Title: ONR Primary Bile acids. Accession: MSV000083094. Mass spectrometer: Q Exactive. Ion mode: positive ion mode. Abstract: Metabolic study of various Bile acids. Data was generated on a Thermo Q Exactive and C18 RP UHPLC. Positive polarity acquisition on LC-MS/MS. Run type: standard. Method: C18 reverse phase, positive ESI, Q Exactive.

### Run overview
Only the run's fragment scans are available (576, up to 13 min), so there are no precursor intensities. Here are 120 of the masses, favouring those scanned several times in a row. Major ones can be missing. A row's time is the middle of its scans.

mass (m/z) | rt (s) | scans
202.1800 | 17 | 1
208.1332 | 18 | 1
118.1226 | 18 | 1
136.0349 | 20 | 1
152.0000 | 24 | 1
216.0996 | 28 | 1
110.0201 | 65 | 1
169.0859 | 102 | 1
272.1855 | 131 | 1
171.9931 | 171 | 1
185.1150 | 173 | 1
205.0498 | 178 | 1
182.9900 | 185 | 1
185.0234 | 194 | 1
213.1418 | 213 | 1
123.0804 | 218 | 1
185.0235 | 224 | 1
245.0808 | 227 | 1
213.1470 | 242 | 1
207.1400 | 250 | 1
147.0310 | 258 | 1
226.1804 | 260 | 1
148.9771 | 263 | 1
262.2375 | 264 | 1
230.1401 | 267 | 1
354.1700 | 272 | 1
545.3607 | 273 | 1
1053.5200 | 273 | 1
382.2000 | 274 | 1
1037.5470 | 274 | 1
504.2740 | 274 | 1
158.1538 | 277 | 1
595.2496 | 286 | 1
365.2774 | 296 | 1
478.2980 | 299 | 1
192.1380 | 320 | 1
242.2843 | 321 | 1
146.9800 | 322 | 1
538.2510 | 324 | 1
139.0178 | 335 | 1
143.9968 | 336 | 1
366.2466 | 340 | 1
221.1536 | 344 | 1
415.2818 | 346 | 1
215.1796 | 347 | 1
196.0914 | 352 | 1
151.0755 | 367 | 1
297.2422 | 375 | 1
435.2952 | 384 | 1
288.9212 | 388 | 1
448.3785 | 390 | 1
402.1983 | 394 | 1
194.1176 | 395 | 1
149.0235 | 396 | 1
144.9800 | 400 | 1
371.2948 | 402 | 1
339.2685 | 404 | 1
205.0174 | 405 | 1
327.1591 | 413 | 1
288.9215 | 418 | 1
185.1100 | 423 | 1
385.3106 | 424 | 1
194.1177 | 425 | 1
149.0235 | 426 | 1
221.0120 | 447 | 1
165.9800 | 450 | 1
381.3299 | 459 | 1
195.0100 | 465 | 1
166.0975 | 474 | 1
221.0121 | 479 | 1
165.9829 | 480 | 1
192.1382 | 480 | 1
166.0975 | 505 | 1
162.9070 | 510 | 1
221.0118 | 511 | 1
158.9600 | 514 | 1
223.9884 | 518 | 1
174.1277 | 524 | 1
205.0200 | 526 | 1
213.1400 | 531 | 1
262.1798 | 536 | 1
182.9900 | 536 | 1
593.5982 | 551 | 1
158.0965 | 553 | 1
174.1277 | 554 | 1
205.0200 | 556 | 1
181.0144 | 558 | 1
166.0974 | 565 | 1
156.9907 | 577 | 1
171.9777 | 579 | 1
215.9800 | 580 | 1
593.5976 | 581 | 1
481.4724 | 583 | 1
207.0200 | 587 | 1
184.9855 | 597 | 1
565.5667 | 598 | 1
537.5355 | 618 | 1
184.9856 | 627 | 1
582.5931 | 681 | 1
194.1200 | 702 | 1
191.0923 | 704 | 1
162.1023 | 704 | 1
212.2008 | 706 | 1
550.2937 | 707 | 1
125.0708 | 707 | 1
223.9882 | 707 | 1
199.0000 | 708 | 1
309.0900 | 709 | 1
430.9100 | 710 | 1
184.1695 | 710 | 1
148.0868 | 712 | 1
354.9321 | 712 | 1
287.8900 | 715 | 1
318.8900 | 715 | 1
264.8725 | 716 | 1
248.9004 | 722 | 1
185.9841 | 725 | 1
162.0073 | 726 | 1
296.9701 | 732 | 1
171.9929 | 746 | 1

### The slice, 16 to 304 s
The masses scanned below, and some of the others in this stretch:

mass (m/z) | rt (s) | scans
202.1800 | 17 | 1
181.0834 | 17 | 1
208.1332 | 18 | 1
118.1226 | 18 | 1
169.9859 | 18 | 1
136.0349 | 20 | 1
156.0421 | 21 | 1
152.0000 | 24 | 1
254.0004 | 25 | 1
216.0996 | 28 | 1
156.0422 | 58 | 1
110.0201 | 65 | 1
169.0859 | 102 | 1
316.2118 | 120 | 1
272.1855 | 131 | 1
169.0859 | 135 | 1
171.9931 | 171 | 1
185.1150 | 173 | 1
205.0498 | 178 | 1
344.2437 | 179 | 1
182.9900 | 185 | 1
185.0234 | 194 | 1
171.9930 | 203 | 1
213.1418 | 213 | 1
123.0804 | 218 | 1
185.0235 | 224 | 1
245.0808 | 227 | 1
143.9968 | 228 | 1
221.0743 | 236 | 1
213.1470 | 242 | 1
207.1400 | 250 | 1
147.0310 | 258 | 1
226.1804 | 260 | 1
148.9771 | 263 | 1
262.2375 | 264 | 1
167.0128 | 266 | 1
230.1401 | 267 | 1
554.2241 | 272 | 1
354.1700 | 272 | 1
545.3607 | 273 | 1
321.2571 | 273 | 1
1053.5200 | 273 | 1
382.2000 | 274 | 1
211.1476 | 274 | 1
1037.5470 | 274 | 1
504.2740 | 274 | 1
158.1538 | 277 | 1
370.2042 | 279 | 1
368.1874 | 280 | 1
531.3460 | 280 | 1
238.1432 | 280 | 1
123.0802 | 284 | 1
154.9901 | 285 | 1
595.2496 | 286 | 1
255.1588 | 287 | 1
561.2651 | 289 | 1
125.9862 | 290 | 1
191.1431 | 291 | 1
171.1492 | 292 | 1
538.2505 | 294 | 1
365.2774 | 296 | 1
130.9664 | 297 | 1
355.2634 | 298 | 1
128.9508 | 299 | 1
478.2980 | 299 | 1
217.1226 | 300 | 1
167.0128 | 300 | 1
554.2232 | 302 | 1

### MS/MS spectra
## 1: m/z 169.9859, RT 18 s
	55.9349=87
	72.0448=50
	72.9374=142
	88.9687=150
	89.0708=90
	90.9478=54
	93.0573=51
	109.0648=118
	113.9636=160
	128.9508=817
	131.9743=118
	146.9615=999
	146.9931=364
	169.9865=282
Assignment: Likely inorganic or metal-containing ion.

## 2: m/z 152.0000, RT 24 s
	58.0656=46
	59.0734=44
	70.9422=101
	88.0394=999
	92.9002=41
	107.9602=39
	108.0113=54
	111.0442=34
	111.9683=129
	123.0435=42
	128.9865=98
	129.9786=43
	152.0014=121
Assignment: C3H6NO4S+; most likely C3H5NO4S as [M+H]+. No structure assigned.
Peak formulas, by exact mass: 88.0394 C3H6NO2+ (O2S lost); 108.0113 C2H6NO2S+ (CO2 lost); 152.0014 C3H6NO4S+ (precursor)

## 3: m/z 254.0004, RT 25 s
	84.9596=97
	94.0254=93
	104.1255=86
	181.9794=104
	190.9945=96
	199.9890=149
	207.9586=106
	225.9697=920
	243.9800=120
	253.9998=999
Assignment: Likely inorganic or metal-containing ion.

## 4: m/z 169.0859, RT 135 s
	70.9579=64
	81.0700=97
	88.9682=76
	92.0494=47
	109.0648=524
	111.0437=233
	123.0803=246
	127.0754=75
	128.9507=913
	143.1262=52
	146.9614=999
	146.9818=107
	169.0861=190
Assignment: Ion formula C9H13O3+; adduct and structure open. Some main peaks are unassigned, so the spectrum may be mixed.

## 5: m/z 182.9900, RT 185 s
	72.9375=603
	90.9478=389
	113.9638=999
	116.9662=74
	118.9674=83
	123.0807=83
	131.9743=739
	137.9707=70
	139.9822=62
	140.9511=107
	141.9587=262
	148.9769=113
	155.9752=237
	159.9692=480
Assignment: Likely inorganic or metal-containing ion.

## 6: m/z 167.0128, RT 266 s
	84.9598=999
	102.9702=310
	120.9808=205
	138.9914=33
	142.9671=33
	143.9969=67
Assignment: Likely inorganic or metal-containing ion.

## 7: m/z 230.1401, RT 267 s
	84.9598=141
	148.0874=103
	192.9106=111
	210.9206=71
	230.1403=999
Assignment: Likely inorganic or metal-containing ion. This scan alone may not settle the call.

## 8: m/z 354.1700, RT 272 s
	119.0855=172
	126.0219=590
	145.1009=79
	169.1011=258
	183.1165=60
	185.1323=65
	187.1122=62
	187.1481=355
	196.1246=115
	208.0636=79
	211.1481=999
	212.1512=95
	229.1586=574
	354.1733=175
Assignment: Unknown.

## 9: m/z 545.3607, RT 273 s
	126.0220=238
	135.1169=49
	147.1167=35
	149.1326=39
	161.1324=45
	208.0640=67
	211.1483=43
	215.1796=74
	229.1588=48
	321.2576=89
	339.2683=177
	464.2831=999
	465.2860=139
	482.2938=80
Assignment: [M+NH4]+ of C28H49NO6S; a weak lead is CCOC1CCC2(C)C(C1)CC(O)C1C2CCC2(C)C(C(C)CCC(=O)NCCS(=O)(=O)O)CCC12 or something close to it.
Peak formulas, by exact mass: 126.0220 C2H8NO3S+; 135.1169 C10H15+; 161.1324 C12H17+; 208.0640 C7H14NO4S+; 211.1483 C16H19+; 215.1796 C16H23+; 229.1588 C16H21O+; 321.2576 C16H37N2O2S+; 464.2831 C26H42NO4S+; 482.2938 C26H44NO5S+
Ranked candidates for C28H49NO6S [M+NH4]+: CCOC1CCC2(C)C(C1)CC(O)C1C2CCC2(C)C(C(C)CCC(=O)NCCS(=O)(=O)O)CCC12 (0.38); CCOC1CC2CC(O)CCC2(C)C2CCC3(C)C(C(C)CCC(=O)NCCS(=O)(=O)O)CCC3C12 (0.25); COC1CCC2(C)C(C1)CC(OC)C1C2CCC2(C)C(C(C)CCC(=O)NCCS(=O)(=O)O)CCC12 (0.08); other (0.29)

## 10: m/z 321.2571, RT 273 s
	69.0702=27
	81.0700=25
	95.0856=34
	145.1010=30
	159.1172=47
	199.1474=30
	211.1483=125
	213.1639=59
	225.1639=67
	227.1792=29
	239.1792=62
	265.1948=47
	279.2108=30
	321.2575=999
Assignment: Best ion formula, uncertain: C24H33+.
Peak formulas, by exact mass: 69.0702 C5H9+; 81.0700 C6H9+; 95.0856 C7H11+; 145.1010 C11H13+ (C13H20 lost); 159.1172 C12H15+ (C12H18 lost); 199.1474 C15H19+ (C9H14 lost); 211.1483 C16H19+ (C8H14 lost); 213.1639 C16H21+ (C8H12 lost); 225.1639 C17H21+ (C7H12 lost); 227.1792 C17H23+ (C7H10 lost); 239.1792 C18H23+ (C6H10 lost); 265.1948 C20H25+ (C4H8 lost); 279.2108 C21H27+ (C3H6 lost); 321.2575 C24H33+ (precursor)
Ranked candidates for C24H36O2 [M+H-2H2O]+: CC12CCC(O)CC1=CC(O)C1C2CCC2(C)C(C3=CCCC3)CCC12 (0.22); CC12CCC(C3=CCCC3)CC1=CC(O)C1C2CCC2(C)C(O)CCC12 (0.08); other (0.70)

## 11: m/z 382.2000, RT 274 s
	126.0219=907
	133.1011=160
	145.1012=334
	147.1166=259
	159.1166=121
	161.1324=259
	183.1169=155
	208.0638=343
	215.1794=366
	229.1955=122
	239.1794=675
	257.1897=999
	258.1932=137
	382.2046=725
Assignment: No confident match or formula.

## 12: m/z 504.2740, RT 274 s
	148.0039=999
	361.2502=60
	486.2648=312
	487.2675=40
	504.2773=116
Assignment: Best ion formula, uncertain: C26H43NNaO5S+. Class: Steroids and steroid derivatives.
Peak formulas, by exact mass: 486.2648 C26H41NNaO4S+ (H2O lost); 504.2773 C26H43NNaO5S+ (precursor)
Ranked candidates for C26H43NO5S [M+Na]+: CC(CCC(=O)NCCS(=O)(=O)O)C1CCC2C3CC=C4CC(O)CCC4(C)C3CCC12C (0.17); other (0.83)

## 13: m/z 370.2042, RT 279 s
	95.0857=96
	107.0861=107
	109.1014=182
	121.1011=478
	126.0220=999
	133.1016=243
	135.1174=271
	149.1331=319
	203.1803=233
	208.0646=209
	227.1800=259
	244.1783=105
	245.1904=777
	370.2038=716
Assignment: Ion formula C19H32NO4S+; adduct and structure open.
Peak formulas, by exact mass: 95.0857 C7H11+; 107.0861 C8H11+; 109.1014 C8H13+; 121.1011 C9H13+; 126.0220 C2H8NO3S+; 133.1016 C10H13+; 135.1174 C10H15+; 149.1331 C11H17+; 203.1803 C15H23+ (C4H9NO4S lost); 208.0646 C7H14NO4S+ (C12H18 lost); 227.1800 C17H23+; 245.1904 C17H25O+ (C2H7NO3S lost); 370.2038 C19H32NO4S+ (precursor)

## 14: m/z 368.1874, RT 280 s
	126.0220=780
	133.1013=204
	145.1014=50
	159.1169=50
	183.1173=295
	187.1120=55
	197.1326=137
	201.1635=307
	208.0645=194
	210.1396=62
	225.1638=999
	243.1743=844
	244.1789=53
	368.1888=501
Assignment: Formula candidates: C19H30NO4S+, score 0.13.

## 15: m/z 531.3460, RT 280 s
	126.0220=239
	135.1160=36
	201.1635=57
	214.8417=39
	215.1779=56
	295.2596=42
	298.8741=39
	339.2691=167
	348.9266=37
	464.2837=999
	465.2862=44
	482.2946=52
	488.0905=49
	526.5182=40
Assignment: Best ion formula, uncertain: C27H51N2O6S+. Class: Steroids and steroid derivatives.
Peak formulas, by exact mass: 126.0220 C2H8NO3S+; 201.1635 C15H21+; 339.2691 C24H35O+; 464.2837 C26H42NO4S+; 482.2946 C26H44NO5S+
Ranked candidates for C27H47NO6S [M+NH4]+: COC1CCC2(C)C(C1)CC(O)C1C2CCC2(C)C(C(C)CCC(=O)NCCS(=O)(=O)O)CCC12 (0.16); COC1CC2CC(O)CCC2(C)C2CCC3(C)C(C(C)CCC(=O)NCCS(=O)(=O)O)CCC3C12 (0.04); CC(CCC(=O)NCCS(=O)(=O)O)C1CCCC2C3C(O)CC4CC(O)CCC4(C)C3CCC12C (0.03); other (0.77)

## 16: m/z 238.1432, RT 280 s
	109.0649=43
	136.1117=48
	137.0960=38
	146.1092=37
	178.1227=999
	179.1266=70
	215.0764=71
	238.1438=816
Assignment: C13H20NO3+; most likely C13H19NO3 as [M+H]+. No structure assigned.
Peak formulas, by exact mass: 109.0649 C7H9O+ (C6H11NO2 lost); 136.1117 C9H14N+ (C4H6O3 lost); 178.1227 C11H16NO+ (C2H4O2 lost); 238.1438 C13H20NO3+ (precursor)

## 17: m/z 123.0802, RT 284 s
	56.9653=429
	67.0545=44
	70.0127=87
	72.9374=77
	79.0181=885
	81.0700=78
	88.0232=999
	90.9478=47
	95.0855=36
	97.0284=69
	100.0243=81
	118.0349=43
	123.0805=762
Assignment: C8H11O+; most likely C8H10O as [M+H]+. No structure assigned.

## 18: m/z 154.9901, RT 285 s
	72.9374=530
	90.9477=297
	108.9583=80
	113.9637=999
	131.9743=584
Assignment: Likely inorganic or metal-containing ion.

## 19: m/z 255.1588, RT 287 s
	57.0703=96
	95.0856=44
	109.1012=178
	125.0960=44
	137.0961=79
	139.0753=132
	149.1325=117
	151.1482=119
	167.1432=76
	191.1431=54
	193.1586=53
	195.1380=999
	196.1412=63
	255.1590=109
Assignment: Ion formula C14H23O4+; adduct and structure open.
Peak formulas, by exact mass: 57.0703 C4H9+ (C10H14O4 lost); 95.0856 C7H11+ (C7H12O4 lost); 109.1012 C8H13+ (C6H10O4 lost); 125.0960 C8H13O+ (C6H10O3 lost); 137.0961 C9H13O+ (C5H10O3 lost); 139.0753 C8H11O2+ (C6H12O2 lost); 149.1325 C11H17+ (C3H6O4 lost); 151.1482 C11H19+ (C3H4O4 lost); 167.1432 C11H19O+ (C3H4O3 lost); 191.1431 C13H19O+ (CH2O2 + H2O lost); 193.1586 C13H21O+ (CH2O3 lost); 195.1380 C12H19O2+ (C2H4O2 lost); 255.1590 C14H23O4+ (precursor)

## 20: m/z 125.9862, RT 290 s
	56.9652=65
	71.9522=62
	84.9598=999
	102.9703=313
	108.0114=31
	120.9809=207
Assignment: Likely calcium adduct ion: CaC3H4NO2+.

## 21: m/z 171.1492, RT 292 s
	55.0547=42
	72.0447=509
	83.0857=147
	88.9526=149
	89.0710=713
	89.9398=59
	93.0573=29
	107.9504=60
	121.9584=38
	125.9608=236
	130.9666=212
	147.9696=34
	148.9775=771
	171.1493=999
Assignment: Best ion formula, uncertain: C9H19N2O+.
Peak formulas, by exact mass: 55.0547 C4H7+ (C5H12N2O lost); 72.0447 C3H6NO+ (C6H13N lost); 83.0857 C6H11+ (C3H8N2O lost); 89.0710 C3H9N2O+ (C6H10 lost); 171.1493 C9H19N2O+ (precursor)

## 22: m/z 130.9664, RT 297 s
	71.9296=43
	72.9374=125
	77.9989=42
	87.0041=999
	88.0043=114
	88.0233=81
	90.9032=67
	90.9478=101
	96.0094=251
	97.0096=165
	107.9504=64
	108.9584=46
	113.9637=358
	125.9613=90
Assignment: Likely iron adduct ion: FeC2H5NO2+.

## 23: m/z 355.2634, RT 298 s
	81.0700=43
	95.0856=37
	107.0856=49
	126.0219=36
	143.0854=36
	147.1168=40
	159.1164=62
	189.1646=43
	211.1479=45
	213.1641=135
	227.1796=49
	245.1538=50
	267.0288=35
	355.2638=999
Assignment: C24H35O2+; most likely C24H38O4 as [M+H-2H2O]+. No structure assigned.
Peak formulas, by exact mass: 81.0700 C6H9+; 95.0856 C7H11+; 107.0856 C8H11+; 143.0854 C11H11+; 147.1168 C11H15+; 159.1164 C12H15+ (C12H20O2 lost); 189.1646 C14H21+ (C10H14O2 lost); 211.1479 C16H19+ (C8H16O2 lost); 213.1641 C16H21+ (C8H14O2 lost); 227.1796 C17H23+ (C7H12O2 lost); 245.1538 C16H21O2+ (C8H14 lost); 355.2638 C24H35O2+ (precursor)

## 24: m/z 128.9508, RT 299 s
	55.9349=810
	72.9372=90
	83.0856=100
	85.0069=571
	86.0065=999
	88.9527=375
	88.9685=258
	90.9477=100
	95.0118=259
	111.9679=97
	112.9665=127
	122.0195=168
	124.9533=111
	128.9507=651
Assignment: Likely inorganic or metal-containing ion.

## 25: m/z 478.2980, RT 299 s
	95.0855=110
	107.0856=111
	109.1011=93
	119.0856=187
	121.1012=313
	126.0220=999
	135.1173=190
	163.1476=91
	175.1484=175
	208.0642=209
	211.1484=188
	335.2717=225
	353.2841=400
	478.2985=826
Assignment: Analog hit: (((7a,12b)-7,12-dihydroxy-24-oxocholan-24-yl)amino)ethanesulfonic acid | CC(CCC(=O)NCCS(=O)(=O)O)C1CCC2C3C(O)CC4CCCCC4(C)C3CC(O)C12C | [M+H-2H2O]+ | delta +14.0157 | +CH2. 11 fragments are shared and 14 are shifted. Ion formula C27H44NO4S+. Treat the relationship as a lead only.
Peak formulas, by exact mass: 95.0855 C7H11+; 107.0856 C8H11+; 109.1011 C8H13+; 119.0856 C9H11+; 121.1012 C9H13+; 126.0220 C2H8NO3S+; 135.1173 C10H15+; 163.1476 C12H19+; 175.1484 C13H19+; 208.0642 C7H14NO4S+; 211.1484 C16H19+; 353.2841 C25H37O+ (C2H7NO3S lost); 478.2985 C27H44NO4S+ (precursor)

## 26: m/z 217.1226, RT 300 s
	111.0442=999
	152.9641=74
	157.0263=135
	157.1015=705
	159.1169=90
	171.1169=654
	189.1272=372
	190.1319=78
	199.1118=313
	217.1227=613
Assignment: Ion formula C14H17O2+; adduct and structure open.
Peak formulas, by exact mass: 111.0442 C6H7O2+ (C8H10 lost); 157.1015 C12H13+ (C2H4O2 lost); 159.1169 C12H15+ (C2H2O2 lost); 171.1169 C13H15+ (CH2O2 lost); 189.1272 C13H17O+ (CO lost); 199.1118 C14H15O+ (H2O lost); 217.1227 C14H17O2+ (precursor)

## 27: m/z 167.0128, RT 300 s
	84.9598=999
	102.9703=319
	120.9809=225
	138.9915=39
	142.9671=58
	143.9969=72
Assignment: Likely inorganic or metal-containing ion.

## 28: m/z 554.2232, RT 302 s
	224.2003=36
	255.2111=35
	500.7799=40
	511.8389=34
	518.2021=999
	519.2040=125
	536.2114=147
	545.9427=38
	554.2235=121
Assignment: Precursor loses H2O to 536.2114, 2 H2O to 518.2021.

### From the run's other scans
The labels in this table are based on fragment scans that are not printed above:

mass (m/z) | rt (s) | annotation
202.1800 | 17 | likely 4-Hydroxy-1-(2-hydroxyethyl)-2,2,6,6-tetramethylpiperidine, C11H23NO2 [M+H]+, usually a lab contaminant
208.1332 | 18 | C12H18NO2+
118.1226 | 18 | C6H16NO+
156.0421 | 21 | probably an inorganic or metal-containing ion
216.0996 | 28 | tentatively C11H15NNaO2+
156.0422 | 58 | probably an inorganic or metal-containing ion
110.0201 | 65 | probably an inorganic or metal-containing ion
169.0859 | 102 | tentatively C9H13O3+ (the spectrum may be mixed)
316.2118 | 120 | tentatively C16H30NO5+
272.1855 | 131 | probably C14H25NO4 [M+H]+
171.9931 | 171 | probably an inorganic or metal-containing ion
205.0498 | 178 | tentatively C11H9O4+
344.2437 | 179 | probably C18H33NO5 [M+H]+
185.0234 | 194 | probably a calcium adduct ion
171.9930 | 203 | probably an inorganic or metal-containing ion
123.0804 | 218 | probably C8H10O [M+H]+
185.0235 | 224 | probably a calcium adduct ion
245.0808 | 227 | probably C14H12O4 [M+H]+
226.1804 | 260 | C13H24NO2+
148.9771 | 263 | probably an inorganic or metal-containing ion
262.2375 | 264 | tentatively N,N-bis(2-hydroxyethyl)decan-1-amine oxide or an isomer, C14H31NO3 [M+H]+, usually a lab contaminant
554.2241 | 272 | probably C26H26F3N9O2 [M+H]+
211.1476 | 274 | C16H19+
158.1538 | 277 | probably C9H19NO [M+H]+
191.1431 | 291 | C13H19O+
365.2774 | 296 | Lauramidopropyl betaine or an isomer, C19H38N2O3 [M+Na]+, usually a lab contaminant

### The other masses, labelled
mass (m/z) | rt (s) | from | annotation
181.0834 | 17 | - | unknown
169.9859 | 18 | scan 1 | probably an inorganic or metal-containing ion
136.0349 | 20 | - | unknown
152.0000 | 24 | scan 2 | probably C3H5NO4S [M+H]+
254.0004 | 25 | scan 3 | probably an inorganic or metal-containing ion
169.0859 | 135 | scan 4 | probably C9H13O3+ (the spectrum may be mixed)
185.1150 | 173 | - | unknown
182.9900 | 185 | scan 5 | probably an inorganic or metal-containing ion
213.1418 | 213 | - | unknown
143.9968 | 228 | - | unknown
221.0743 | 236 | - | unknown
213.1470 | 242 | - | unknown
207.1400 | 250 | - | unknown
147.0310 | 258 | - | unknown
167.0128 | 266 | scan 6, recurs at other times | probably an inorganic or metal-containing ion (perhaps background, or a peak's tail)
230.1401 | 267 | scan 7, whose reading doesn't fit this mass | unknown
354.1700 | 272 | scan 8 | unknown
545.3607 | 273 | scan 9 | tentatively CCOC1CCC2(C)C(C1)CC(O)C1C2CCC2(C)C(C(C)CCC(=O)NCCS(=O)(=O)O)CCC12 or an isomer, C28H49NO6S [M+NH4]+
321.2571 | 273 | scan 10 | tentatively C24H33+
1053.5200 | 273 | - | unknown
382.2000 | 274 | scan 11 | unknown
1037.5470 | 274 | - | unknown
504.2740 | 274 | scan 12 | tentatively C26H43NNaO5S+
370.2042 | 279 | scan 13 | C19H32NO4S+
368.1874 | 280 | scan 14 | unknown
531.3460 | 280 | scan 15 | tentatively C27H51N2O6S+
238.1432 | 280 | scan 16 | probably C13H19NO3 [M+H]+
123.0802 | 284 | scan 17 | probably C8H10O [M+H]+
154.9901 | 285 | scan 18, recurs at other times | probably an inorganic or metal-containing ion (perhaps background, or a peak's tail)
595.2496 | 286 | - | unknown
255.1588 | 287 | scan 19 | C14H23O4+
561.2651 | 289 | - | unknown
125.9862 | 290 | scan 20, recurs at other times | probably a calcium adduct ion (perhaps background, or a peak's tail)
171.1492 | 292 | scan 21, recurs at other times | tentatively C9H19N2O+ (perhaps background, or a peak's tail)
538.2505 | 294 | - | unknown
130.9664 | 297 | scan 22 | probably an iron adduct ion
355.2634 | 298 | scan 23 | probably C24H38O4 [M+H-2H2O]+
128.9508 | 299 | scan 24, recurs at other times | probably an inorganic or metal-containing ion (perhaps background, or a peak's tail)
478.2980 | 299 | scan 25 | C27H44NO4S+
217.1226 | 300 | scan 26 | C14H17O2+
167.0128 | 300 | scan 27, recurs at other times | probably an inorganic or metal-containing ion (perhaps background, or a peak's tail)
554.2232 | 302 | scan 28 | unknown